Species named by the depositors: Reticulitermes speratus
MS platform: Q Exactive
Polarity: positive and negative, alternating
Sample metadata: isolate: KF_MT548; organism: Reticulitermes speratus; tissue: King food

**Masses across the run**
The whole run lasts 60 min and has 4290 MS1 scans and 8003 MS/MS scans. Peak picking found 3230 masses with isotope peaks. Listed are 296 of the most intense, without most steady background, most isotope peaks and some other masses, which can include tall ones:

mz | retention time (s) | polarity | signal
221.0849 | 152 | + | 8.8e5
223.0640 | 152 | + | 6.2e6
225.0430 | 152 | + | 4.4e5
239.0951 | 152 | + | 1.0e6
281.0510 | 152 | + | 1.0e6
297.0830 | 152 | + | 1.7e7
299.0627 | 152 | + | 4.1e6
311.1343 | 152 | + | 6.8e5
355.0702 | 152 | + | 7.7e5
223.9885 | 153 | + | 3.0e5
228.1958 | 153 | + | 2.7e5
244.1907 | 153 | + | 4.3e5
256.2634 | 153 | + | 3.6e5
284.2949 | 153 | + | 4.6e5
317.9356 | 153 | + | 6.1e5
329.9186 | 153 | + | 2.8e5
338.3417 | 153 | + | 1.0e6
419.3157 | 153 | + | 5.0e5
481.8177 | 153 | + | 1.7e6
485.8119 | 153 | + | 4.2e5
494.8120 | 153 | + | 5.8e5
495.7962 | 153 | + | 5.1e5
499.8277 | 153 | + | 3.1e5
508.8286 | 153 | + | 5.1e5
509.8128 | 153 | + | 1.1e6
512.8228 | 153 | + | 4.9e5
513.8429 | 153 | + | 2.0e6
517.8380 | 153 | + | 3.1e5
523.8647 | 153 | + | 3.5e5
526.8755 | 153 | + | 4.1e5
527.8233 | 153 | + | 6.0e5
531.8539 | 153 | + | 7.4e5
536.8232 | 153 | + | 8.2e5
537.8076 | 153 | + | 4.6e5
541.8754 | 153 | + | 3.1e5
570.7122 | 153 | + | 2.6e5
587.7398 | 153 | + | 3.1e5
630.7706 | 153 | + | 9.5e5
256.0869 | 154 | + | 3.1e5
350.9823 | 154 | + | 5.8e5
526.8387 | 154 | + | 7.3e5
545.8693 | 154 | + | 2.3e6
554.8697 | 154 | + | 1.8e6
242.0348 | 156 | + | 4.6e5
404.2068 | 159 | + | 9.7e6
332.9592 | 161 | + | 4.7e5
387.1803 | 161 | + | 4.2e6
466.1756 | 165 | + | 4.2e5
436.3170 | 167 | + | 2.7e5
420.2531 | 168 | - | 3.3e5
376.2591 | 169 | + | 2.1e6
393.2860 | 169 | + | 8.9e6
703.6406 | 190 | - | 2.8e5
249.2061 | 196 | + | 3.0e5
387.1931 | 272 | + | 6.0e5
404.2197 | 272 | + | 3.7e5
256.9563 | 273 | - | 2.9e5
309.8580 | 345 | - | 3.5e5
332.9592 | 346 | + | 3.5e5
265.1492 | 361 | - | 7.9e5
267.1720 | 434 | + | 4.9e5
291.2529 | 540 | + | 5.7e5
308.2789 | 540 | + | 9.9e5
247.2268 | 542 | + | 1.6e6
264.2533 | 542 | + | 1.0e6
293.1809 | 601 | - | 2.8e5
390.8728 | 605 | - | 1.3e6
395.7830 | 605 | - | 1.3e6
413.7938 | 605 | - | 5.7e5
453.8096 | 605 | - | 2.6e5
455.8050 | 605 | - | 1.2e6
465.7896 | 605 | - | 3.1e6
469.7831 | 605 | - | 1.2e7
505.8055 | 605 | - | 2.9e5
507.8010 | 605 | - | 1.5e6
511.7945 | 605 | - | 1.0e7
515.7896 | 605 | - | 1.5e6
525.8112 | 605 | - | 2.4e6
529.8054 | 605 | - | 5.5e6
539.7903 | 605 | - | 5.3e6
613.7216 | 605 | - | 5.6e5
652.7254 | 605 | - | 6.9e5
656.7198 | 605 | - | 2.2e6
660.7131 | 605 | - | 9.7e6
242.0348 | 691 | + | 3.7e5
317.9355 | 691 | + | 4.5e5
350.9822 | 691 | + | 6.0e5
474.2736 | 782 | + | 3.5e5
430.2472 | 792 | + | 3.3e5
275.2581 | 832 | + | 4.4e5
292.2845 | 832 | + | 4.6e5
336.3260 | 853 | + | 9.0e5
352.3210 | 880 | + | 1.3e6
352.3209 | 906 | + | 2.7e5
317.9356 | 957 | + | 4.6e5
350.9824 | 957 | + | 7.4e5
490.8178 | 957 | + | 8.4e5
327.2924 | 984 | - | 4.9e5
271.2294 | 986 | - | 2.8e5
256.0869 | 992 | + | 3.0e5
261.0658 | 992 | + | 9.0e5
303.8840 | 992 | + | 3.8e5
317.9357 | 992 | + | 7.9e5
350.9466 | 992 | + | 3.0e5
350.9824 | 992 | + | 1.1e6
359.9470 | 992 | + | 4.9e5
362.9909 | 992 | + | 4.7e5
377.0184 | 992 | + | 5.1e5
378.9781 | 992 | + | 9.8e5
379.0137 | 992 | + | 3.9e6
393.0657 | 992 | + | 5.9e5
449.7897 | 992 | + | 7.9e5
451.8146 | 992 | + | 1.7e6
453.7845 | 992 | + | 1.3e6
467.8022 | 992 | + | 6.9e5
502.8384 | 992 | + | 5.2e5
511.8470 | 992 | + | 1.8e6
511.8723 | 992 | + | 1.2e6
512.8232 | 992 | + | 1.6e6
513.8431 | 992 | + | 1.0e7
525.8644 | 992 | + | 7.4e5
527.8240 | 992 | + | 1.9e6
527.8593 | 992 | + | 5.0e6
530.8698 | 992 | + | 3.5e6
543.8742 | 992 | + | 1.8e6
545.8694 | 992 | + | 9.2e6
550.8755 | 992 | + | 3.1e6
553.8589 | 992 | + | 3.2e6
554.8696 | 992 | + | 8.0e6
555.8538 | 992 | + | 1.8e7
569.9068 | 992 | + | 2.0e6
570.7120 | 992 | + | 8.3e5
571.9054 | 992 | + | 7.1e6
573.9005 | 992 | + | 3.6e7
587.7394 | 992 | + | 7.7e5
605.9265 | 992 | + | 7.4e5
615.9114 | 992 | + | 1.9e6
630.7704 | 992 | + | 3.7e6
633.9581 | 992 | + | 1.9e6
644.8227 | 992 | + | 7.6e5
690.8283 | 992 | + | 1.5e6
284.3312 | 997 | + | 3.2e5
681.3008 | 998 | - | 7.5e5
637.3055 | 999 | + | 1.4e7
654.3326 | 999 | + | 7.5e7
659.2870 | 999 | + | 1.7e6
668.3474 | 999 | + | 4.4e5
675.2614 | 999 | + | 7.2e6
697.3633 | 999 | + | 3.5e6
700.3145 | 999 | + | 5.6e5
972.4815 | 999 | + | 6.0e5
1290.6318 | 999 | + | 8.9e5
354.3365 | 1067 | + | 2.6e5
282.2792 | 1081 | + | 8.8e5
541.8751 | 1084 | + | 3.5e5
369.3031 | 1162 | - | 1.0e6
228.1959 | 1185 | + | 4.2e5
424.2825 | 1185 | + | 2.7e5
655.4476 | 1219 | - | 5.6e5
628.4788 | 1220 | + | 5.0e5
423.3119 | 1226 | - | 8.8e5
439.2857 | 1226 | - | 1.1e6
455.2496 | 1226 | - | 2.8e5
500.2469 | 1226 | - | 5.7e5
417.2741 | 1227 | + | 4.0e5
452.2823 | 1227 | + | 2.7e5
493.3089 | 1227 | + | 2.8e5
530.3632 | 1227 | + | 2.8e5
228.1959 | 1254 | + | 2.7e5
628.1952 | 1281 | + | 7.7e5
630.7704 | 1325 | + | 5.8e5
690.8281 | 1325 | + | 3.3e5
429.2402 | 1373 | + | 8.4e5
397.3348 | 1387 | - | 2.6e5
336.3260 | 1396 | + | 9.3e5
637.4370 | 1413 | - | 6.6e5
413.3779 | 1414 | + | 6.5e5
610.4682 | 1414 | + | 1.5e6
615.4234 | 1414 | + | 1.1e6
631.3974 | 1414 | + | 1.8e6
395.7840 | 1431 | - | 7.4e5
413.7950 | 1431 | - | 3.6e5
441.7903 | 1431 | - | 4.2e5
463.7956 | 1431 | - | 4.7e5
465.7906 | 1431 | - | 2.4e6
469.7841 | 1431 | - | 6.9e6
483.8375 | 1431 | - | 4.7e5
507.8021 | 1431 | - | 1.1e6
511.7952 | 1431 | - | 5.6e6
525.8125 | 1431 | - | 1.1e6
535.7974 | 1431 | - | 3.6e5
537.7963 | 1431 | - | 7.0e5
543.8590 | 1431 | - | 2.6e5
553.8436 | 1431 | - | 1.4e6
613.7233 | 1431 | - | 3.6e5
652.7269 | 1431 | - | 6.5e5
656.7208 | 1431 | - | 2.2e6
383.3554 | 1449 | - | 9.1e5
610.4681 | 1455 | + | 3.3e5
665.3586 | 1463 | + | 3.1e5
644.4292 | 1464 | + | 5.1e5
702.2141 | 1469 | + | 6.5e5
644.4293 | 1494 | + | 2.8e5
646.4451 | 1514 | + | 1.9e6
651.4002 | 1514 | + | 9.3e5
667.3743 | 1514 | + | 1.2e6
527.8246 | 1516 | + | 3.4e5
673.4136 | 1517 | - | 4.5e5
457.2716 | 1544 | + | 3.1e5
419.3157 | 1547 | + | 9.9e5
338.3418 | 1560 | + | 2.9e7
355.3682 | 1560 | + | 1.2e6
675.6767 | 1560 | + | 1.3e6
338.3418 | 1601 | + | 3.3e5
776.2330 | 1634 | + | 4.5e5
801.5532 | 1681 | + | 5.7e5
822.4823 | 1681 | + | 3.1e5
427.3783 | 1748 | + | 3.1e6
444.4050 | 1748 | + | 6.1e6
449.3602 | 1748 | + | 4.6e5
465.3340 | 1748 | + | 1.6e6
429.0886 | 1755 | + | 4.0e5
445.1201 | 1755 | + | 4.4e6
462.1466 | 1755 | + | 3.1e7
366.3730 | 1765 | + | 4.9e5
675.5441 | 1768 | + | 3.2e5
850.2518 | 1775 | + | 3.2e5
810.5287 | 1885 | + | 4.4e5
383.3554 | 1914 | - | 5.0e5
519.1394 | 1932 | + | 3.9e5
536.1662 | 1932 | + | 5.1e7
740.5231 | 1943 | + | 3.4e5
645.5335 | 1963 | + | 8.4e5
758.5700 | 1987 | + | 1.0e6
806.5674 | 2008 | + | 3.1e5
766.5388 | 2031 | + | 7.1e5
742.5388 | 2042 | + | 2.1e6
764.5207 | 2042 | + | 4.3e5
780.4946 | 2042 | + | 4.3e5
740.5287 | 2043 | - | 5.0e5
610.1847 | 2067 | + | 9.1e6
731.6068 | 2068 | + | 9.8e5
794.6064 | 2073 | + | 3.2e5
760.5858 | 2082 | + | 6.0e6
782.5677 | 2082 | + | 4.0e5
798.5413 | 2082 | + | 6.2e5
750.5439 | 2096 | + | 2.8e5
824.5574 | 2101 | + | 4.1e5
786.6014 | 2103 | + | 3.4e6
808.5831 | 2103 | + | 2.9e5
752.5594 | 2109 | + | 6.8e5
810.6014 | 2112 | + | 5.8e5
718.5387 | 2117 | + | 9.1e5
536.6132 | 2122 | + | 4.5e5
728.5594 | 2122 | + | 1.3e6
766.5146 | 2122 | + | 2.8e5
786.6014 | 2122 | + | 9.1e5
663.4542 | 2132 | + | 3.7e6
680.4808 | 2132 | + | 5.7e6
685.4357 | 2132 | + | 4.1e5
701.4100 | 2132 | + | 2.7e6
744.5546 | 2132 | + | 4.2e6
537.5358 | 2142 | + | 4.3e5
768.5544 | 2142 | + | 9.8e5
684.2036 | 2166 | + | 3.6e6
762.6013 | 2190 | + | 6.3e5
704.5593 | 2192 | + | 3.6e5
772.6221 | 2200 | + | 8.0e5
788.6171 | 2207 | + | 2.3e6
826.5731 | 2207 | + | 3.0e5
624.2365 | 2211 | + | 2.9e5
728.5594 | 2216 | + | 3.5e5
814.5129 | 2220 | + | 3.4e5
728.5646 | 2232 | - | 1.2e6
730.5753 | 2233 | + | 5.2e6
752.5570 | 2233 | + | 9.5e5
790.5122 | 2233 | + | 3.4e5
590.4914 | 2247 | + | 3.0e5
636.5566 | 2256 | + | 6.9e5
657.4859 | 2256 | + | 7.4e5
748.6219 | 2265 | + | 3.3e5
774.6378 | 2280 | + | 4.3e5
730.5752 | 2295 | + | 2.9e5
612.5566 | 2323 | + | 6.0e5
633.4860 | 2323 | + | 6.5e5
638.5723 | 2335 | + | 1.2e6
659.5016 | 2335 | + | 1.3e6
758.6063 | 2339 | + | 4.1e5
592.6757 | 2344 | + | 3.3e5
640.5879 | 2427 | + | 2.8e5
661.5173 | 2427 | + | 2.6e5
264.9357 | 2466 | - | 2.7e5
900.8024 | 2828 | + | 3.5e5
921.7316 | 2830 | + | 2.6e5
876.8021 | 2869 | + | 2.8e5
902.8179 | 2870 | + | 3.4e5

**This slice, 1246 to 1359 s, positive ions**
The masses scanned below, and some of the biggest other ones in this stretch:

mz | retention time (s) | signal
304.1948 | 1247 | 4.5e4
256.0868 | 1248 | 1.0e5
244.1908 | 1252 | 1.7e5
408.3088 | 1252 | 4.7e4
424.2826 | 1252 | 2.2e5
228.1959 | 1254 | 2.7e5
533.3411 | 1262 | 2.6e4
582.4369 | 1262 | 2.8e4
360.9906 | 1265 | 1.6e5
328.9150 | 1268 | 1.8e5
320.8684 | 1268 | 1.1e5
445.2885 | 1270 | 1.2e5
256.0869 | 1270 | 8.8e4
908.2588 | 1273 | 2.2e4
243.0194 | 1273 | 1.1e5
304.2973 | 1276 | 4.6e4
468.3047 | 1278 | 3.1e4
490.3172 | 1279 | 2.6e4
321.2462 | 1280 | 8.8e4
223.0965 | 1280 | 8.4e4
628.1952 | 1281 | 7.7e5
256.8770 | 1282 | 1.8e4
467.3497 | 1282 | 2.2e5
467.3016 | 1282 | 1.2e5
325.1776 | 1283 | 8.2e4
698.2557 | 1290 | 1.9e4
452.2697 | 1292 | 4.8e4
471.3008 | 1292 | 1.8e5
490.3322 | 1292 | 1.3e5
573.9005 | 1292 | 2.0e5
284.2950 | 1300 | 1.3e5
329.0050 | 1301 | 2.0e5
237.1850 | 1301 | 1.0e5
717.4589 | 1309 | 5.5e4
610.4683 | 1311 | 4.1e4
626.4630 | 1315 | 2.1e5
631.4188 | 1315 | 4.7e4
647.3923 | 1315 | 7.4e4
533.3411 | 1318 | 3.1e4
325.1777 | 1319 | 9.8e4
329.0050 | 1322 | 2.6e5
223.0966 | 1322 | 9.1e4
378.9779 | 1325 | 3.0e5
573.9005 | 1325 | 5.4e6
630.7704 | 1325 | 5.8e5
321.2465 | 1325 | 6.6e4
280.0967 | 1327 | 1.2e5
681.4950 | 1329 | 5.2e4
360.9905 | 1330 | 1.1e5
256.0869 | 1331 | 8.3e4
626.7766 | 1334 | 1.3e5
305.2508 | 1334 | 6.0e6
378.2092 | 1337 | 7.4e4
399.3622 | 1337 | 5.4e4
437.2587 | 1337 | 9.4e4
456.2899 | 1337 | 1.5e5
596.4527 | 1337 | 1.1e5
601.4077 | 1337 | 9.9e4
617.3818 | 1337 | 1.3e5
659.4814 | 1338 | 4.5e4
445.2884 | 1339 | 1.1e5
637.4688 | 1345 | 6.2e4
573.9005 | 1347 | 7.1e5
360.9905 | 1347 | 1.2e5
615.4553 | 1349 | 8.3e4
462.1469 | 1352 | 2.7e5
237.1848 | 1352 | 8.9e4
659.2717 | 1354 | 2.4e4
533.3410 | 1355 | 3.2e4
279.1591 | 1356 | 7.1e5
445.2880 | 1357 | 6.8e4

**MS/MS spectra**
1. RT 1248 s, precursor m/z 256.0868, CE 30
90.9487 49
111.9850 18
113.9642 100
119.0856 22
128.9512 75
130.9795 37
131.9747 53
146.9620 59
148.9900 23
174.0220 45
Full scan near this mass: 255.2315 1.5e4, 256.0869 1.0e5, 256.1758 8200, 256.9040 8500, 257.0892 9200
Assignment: Reads as iron adduct ion (FeC10H20N2O2+).

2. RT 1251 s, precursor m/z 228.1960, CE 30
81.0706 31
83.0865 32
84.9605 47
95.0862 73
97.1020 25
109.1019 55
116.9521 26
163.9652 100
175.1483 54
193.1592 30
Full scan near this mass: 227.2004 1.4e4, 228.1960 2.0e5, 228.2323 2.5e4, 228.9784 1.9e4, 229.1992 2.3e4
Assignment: Ion formula C13H26NO2+; adduct and structure open.
Annotated peaks:
- 81.0706 = C6H9+ (C7H17NO2 lost)
- 83.0865 = C6H11+ (C7H15NO2 lost)
- 95.0862 = C7H11+ (C6H15NO2 lost)
- 97.1020 = C7H13+ (C6H13NO2 lost)
- 109.1019 = C8H13+ (C5H13NO2 lost)
- 175.1483 = C13H19+ (2 H2O + NH3 lost)
- 193.1592 = C13H21O+ (H2O + NH3 lost)

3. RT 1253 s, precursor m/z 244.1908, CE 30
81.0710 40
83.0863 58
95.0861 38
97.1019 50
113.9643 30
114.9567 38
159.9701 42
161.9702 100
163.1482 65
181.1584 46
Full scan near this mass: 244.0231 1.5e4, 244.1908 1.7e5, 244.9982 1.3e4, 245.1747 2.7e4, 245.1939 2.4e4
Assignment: Ion formula probably C13H26NO3+. Some main peaks are unassigned, so the spectrum may be mixed.

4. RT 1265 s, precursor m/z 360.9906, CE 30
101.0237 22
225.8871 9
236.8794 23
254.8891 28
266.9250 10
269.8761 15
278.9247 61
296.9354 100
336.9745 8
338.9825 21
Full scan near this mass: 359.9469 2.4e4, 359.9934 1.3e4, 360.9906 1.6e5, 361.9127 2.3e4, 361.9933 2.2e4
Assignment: Likely inorganic or metal-containing ion.

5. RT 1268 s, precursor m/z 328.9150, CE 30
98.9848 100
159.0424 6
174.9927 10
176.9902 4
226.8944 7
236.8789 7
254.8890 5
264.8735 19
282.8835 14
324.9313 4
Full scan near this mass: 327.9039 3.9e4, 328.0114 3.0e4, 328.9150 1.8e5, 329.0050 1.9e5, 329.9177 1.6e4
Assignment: Likely inorganic or metal-containing ion. The spectrum may be mixed.

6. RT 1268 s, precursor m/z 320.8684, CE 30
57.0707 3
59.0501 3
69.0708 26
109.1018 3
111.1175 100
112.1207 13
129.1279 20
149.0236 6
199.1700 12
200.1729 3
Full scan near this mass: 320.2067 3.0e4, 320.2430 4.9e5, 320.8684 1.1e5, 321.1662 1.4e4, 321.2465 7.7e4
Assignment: No confident match or formula. The spectrum may be mixed.

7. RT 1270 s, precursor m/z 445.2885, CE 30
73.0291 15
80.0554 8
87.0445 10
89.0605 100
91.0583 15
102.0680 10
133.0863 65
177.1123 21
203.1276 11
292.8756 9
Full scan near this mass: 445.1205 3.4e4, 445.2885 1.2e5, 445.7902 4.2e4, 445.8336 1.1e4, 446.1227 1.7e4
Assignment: Not annotated.

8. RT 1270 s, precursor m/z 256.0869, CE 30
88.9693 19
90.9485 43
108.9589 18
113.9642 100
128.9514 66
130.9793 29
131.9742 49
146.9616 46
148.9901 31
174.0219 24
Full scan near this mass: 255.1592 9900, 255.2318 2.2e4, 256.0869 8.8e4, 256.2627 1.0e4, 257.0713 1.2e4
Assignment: Reads as iron adduct ion (FeC10H20N2O2+).

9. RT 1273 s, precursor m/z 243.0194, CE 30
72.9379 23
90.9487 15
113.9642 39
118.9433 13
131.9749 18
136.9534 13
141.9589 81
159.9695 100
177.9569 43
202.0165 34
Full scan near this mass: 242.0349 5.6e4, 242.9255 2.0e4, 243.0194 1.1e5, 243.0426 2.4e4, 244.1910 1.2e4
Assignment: Likely inorganic or metal-containing ion.

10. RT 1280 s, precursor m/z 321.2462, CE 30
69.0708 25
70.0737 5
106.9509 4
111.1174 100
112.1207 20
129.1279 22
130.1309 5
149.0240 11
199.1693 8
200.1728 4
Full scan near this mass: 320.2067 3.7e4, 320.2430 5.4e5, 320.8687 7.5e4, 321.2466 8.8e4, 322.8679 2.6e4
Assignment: C16H34NO5+; most likely C16H30O5 as [M+NH4]+. No structure assigned. What was isolated is the M+1 isotope of that ion. The spectrum may be mixed.

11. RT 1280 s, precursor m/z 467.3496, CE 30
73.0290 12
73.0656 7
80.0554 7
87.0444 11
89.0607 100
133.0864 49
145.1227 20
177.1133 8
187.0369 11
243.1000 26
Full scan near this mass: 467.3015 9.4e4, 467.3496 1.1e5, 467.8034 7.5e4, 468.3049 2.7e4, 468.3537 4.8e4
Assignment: Unassigned. The spectrum may be mixed.

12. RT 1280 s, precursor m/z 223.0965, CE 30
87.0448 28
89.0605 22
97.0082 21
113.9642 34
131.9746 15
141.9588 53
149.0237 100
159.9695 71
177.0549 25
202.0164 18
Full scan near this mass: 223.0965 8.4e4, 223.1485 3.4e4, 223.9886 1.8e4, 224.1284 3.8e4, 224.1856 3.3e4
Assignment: Likely Diethyl phthalate, CCOC(=O)c1ccccc1C(=O)OCC or a close isomer (C12H14O4, [M+H]+). Some main peaks are unassigned, so the spectrum may be mixed.

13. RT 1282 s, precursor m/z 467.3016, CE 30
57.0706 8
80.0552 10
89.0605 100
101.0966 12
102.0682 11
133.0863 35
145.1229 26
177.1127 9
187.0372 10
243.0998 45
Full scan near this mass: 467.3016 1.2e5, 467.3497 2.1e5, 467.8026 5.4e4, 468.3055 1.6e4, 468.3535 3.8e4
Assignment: Unknown. The spectrum may be mixed.

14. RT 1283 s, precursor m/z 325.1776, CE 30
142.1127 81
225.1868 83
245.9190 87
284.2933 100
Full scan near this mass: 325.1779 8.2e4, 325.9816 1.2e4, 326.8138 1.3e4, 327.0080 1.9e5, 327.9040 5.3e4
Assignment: Ion formula C16H30KO4+; adduct and structure open. Another ion of the same compound would help confirm this. Some main peaks are unassigned, so the spectrum may be mixed.

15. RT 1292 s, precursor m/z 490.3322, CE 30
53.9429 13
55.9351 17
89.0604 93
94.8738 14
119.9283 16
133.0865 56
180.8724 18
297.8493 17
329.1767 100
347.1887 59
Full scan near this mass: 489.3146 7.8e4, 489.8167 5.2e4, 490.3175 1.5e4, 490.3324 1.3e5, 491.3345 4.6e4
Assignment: Unassigned.

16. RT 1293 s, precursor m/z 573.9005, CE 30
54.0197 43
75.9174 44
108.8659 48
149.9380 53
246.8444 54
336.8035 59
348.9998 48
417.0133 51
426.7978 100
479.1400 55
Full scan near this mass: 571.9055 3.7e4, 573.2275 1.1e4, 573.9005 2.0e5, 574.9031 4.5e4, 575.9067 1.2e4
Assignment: Likely inorganic or metal-containing ion.

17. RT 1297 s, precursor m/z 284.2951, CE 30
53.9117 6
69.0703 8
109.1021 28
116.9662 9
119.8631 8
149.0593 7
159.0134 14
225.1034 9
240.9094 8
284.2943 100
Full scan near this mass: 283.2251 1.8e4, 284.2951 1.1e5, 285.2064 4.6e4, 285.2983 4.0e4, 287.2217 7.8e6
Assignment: Ion formula probably C18H38NO+.

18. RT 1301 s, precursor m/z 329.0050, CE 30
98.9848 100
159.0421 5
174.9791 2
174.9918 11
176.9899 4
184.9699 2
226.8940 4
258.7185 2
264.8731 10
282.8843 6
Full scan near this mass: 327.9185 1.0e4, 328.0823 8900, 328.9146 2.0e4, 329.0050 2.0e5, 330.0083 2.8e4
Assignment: Likely inorganic or metal-containing ion. A better scan would help confirm this.

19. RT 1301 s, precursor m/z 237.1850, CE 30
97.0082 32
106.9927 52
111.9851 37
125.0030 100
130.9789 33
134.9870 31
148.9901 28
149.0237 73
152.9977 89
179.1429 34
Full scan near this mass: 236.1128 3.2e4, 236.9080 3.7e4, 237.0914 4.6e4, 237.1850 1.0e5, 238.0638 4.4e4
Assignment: Ion formula probably C15H25O2+. This spectrum alone may not be enough to confirm it. Some main peaks are unassigned, so the spectrum may be mixed. The spectrum may be mixed.

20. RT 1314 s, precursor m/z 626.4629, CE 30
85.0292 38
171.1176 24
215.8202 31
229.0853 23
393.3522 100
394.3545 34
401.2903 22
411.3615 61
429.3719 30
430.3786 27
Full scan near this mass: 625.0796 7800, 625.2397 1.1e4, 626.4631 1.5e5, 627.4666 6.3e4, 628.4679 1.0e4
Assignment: Ion formula probably C35H64NO8+. Some main peaks are unassigned, so the spectrum may be mixed.

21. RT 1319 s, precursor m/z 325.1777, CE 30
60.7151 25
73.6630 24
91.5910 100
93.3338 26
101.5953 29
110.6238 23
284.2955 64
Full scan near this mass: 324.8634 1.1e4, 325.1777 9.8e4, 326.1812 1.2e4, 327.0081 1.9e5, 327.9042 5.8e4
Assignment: Ion formula C16H30KO4+; adduct and structure open. Another ion of the same compound would help confirm this. Some main peaks are unassigned, so the spectrum may be mixed.

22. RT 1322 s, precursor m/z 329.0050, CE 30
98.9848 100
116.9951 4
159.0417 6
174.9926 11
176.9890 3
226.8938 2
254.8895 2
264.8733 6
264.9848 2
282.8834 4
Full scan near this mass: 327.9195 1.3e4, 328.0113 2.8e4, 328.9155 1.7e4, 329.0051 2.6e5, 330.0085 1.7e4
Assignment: Likely inorganic or metal-containing ion. A better scan would help confirm this.

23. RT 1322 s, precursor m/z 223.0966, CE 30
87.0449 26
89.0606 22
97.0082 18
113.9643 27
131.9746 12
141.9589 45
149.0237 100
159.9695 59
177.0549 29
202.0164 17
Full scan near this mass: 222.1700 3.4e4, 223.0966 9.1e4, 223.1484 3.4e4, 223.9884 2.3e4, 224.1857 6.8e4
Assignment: Likely Diethyl phthalate, CCOC(=O)c1ccccc1C(=O)OCC or a close isomer (C12H14O4, [M+H]+). Some main peaks are unassigned, so the spectrum may be mixed.

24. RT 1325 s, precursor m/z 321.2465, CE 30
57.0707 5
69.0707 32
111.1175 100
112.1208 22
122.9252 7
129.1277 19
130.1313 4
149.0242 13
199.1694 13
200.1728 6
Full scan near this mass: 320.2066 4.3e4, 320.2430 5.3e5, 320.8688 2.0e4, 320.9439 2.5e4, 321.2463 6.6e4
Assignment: C16H34NO5+; most likely C16H30O5 as [M+NH4]+. No structure assigned. What was isolated is the M+1 isotope of that ion.

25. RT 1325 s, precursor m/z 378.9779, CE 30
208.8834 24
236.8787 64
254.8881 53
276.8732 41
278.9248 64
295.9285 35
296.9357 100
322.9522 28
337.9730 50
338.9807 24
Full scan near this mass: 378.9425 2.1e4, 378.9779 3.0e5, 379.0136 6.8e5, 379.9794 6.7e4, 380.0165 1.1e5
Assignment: Likely inorganic or metal-containing ion. The spectrum may be mixed.

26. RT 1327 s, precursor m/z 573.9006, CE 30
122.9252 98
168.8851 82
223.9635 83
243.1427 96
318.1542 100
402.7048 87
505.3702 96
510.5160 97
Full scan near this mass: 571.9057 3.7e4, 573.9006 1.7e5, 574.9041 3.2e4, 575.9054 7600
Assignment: Likely inorganic or metal-containing ion.

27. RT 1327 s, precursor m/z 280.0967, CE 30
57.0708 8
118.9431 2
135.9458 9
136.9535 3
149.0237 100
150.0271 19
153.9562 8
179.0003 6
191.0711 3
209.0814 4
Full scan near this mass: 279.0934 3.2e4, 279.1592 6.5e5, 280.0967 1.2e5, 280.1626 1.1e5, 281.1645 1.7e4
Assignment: Tentative formulas, best first: C17H14NO3+, score 0.63. The first would be C17H13NO3 as [M+H]+.

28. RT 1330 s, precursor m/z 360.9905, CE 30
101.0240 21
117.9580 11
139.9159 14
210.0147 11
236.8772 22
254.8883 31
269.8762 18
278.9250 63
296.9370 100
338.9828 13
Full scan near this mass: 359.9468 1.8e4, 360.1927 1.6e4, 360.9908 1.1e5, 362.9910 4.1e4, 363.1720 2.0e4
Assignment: Likely inorganic or metal-containing ion.

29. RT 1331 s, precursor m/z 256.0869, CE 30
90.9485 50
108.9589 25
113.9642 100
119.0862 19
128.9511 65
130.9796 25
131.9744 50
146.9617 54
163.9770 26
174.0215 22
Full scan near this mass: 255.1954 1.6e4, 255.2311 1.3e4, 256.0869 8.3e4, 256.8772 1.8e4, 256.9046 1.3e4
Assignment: Reads as iron adduct ion (FeC10H20N2O2+).

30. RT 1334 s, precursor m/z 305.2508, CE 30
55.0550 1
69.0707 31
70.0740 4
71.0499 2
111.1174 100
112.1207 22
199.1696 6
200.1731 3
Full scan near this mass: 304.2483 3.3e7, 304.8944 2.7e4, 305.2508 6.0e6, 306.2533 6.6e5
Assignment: Tentatively 2,2,4-Trimethyl-1,3-pentadienol diisobutyrate, CC(C)C(=O)OCC(C)(C)C(OC(=O)C(C)C)C(C)C (C16H30O4, [M+NH4]+). What was isolated is the M+1 isotope of that ion.

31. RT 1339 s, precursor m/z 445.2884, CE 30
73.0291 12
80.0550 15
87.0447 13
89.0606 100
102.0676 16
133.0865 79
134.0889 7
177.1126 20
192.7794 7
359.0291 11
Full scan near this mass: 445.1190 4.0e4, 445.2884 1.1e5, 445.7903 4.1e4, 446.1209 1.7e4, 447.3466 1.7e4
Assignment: No annotation.

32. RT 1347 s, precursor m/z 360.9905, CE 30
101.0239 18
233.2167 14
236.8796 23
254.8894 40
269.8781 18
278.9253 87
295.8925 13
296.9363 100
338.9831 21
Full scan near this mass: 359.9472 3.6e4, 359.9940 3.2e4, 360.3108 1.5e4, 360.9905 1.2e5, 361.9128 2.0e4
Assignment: Likely inorganic or metal-containing ion.

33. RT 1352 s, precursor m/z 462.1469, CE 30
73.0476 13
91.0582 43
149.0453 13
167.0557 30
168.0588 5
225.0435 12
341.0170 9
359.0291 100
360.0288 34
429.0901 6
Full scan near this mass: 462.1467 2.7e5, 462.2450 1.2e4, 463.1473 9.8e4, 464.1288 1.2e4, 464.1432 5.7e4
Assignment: Likely siloxane background ion.

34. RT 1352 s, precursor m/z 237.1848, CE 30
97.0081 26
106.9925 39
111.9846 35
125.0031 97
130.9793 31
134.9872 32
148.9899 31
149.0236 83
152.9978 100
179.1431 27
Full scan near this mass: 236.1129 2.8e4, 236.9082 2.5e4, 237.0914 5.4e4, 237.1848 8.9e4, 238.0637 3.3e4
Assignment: Ion formula probably C15H25O2+. This spectrum alone may not be enough to confirm it. Some main peaks are unassigned, so the spectrum may be mixed. The spectrum may be mixed.

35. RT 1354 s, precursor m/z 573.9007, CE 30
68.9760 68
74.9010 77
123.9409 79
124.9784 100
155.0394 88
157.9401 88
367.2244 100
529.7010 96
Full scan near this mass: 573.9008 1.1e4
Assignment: Likely inorganic or metal-containing ion.

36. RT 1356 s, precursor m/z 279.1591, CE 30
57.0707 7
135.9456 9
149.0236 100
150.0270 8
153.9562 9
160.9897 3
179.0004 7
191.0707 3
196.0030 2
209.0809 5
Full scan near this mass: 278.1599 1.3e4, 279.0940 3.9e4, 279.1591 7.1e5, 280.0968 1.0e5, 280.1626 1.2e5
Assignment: C16H23O4+; most likely C16H22O4 as [M+H]+. No structure assigned. Likely class: Benzene and substituted derivatives.
Annotated peaks:
- 57.0707 = C4H9+
- 149.0236 = C8H5O3+ (C8H18O lost)
- 209.0809 = C11H13O4+ (C5H10 lost)

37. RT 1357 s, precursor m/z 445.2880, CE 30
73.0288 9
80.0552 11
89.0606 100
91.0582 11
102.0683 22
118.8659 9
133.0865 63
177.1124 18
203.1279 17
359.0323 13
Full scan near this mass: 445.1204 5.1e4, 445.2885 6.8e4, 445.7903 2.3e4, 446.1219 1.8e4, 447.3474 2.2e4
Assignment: No confident match or formula. The spectrum may be mixed.

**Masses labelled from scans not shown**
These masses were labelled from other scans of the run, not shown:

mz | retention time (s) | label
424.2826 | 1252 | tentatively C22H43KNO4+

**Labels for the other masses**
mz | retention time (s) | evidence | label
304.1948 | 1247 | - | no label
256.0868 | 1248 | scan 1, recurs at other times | probably an iron adduct ion (perhaps background, or a peak's tail)
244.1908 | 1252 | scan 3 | tentatively C13H26NO3+ (the spectrum may be mixed)
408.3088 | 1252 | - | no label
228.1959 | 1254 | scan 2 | C13H26NO2+
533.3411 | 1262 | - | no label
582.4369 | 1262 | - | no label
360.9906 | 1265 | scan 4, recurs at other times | probably an inorganic or metal-containing ion (perhaps background, or a peak's tail)
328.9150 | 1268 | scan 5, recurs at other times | probably an inorganic or metal-containing ion (perhaps background, or a peak's tail)
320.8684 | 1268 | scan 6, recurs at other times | no label (perhaps background, or a peak's tail)
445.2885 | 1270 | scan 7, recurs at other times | no label (perhaps background, or a peak's tail)
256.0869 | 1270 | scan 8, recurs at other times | probably an iron adduct ion (perhaps background, or a peak's tail)
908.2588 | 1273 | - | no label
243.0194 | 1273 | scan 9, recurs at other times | probably an inorganic or metal-containing ion (perhaps background, or a peak's tail)
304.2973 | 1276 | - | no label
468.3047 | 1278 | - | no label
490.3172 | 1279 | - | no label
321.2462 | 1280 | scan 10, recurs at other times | perhaps an isotope peak of C16H34NO5+ (perhaps background, or a peak's tail)
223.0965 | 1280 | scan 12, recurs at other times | likely Diethyl phthalate or an isomer, C12H14O4 [M+H]+ (the spectrum may be mixed), usually a lab contaminant (perhaps background, or a peak's tail)
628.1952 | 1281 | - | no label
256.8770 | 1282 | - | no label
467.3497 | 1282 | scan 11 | no label
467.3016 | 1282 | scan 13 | no label
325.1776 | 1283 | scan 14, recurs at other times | probably C16H30KO4+ (the spectrum may be mixed) (perhaps background, or a peak's tail)
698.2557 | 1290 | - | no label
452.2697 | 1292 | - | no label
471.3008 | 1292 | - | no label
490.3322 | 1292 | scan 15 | no label
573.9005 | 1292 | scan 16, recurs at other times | probably an inorganic or metal-containing ion (perhaps background, or a peak's tail)
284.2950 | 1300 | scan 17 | tentatively C18H38NO+
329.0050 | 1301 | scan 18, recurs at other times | probably an inorganic or metal-containing ion (perhaps background, or a peak's tail)
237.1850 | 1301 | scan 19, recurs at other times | tentatively C15H25O2+ (the spectrum may be mixed) (perhaps background, or a peak's tail)
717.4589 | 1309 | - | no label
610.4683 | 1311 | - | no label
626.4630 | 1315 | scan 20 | tentatively C35H64NO8+ (the spectrum may be mixed), which with 631.4188 and 647.3923 fits [M+NH4]+ of C35H60O8
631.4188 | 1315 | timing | probably [M+Na]+ of the molecule that gives 626.4630 (tentatively C35H60O8)
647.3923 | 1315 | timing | probably [M+K]+ of the molecule that gives 626.4630 (tentatively C35H60O8)
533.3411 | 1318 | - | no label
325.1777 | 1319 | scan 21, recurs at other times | probably C16H30KO4+ (the spectrum may be mixed) (perhaps background, or a peak's tail)
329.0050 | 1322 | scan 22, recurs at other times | probably an inorganic or metal-containing ion (perhaps background, or a peak's tail)
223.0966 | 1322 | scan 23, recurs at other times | likely Diethyl phthalate or an isomer, C12H14O4 [M+H]+ (the spectrum may be mixed), usually a lab contaminant (perhaps background, or a peak's tail)
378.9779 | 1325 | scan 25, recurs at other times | probably an inorganic or metal-containing ion (perhaps background, or a peak's tail)
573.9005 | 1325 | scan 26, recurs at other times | probably an inorganic or metal-containing ion (perhaps background, or a peak's tail)
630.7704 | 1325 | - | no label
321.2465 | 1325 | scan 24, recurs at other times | perhaps an isotope peak of C16H34NO5+ (perhaps background, or a peak's tail)
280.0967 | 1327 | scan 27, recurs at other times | no label (perhaps background, or a peak's tail)
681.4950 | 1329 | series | likely a PEG-type polymer or detergent, in a series with steps of C2H4O
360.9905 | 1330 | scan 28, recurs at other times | probably an inorganic or metal-containing ion (perhaps background, or a peak's tail)
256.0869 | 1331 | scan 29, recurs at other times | probably an iron adduct ion (perhaps background, or a peak's tail)
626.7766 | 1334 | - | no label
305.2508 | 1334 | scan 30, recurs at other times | perhaps an isotope peak of C16H34NO4+ (perhaps background, or a peak's tail)
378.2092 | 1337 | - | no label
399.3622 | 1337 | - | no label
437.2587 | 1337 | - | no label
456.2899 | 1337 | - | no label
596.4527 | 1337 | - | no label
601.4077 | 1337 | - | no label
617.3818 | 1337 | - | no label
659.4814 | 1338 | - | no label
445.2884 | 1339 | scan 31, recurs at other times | no label (perhaps background, or a peak's tail)
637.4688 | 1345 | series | likely a PEG-type polymer or detergent, in a series with steps of C2H4O
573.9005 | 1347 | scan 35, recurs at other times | probably an inorganic or metal-containing ion (perhaps background, or a peak's tail)
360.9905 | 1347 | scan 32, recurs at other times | probably an inorganic or metal-containing ion (perhaps background, or a peak's tail)
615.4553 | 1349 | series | likely a PEG-type polymer or detergent, in a series with steps of C2H4O
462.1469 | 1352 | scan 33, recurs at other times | probably a siloxane background ion (perhaps background, or a peak's tail)
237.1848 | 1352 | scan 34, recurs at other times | tentatively C15H25O2+ (the spectrum may be mixed) (perhaps background, or a peak's tail)
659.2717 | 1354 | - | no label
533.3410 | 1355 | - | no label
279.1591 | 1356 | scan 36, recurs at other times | probably C16H22O4 [M+H]+ (perhaps background, or a peak's tail)
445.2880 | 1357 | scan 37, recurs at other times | no label (perhaps background, or a peak's tail)

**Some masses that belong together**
- At 1315 s, 3 masses probably come from one molecule, C35H60O8: 626.4630 [M+NH4]+, 631.4188 [M+Na]+ and 647.3923 [M+K]+.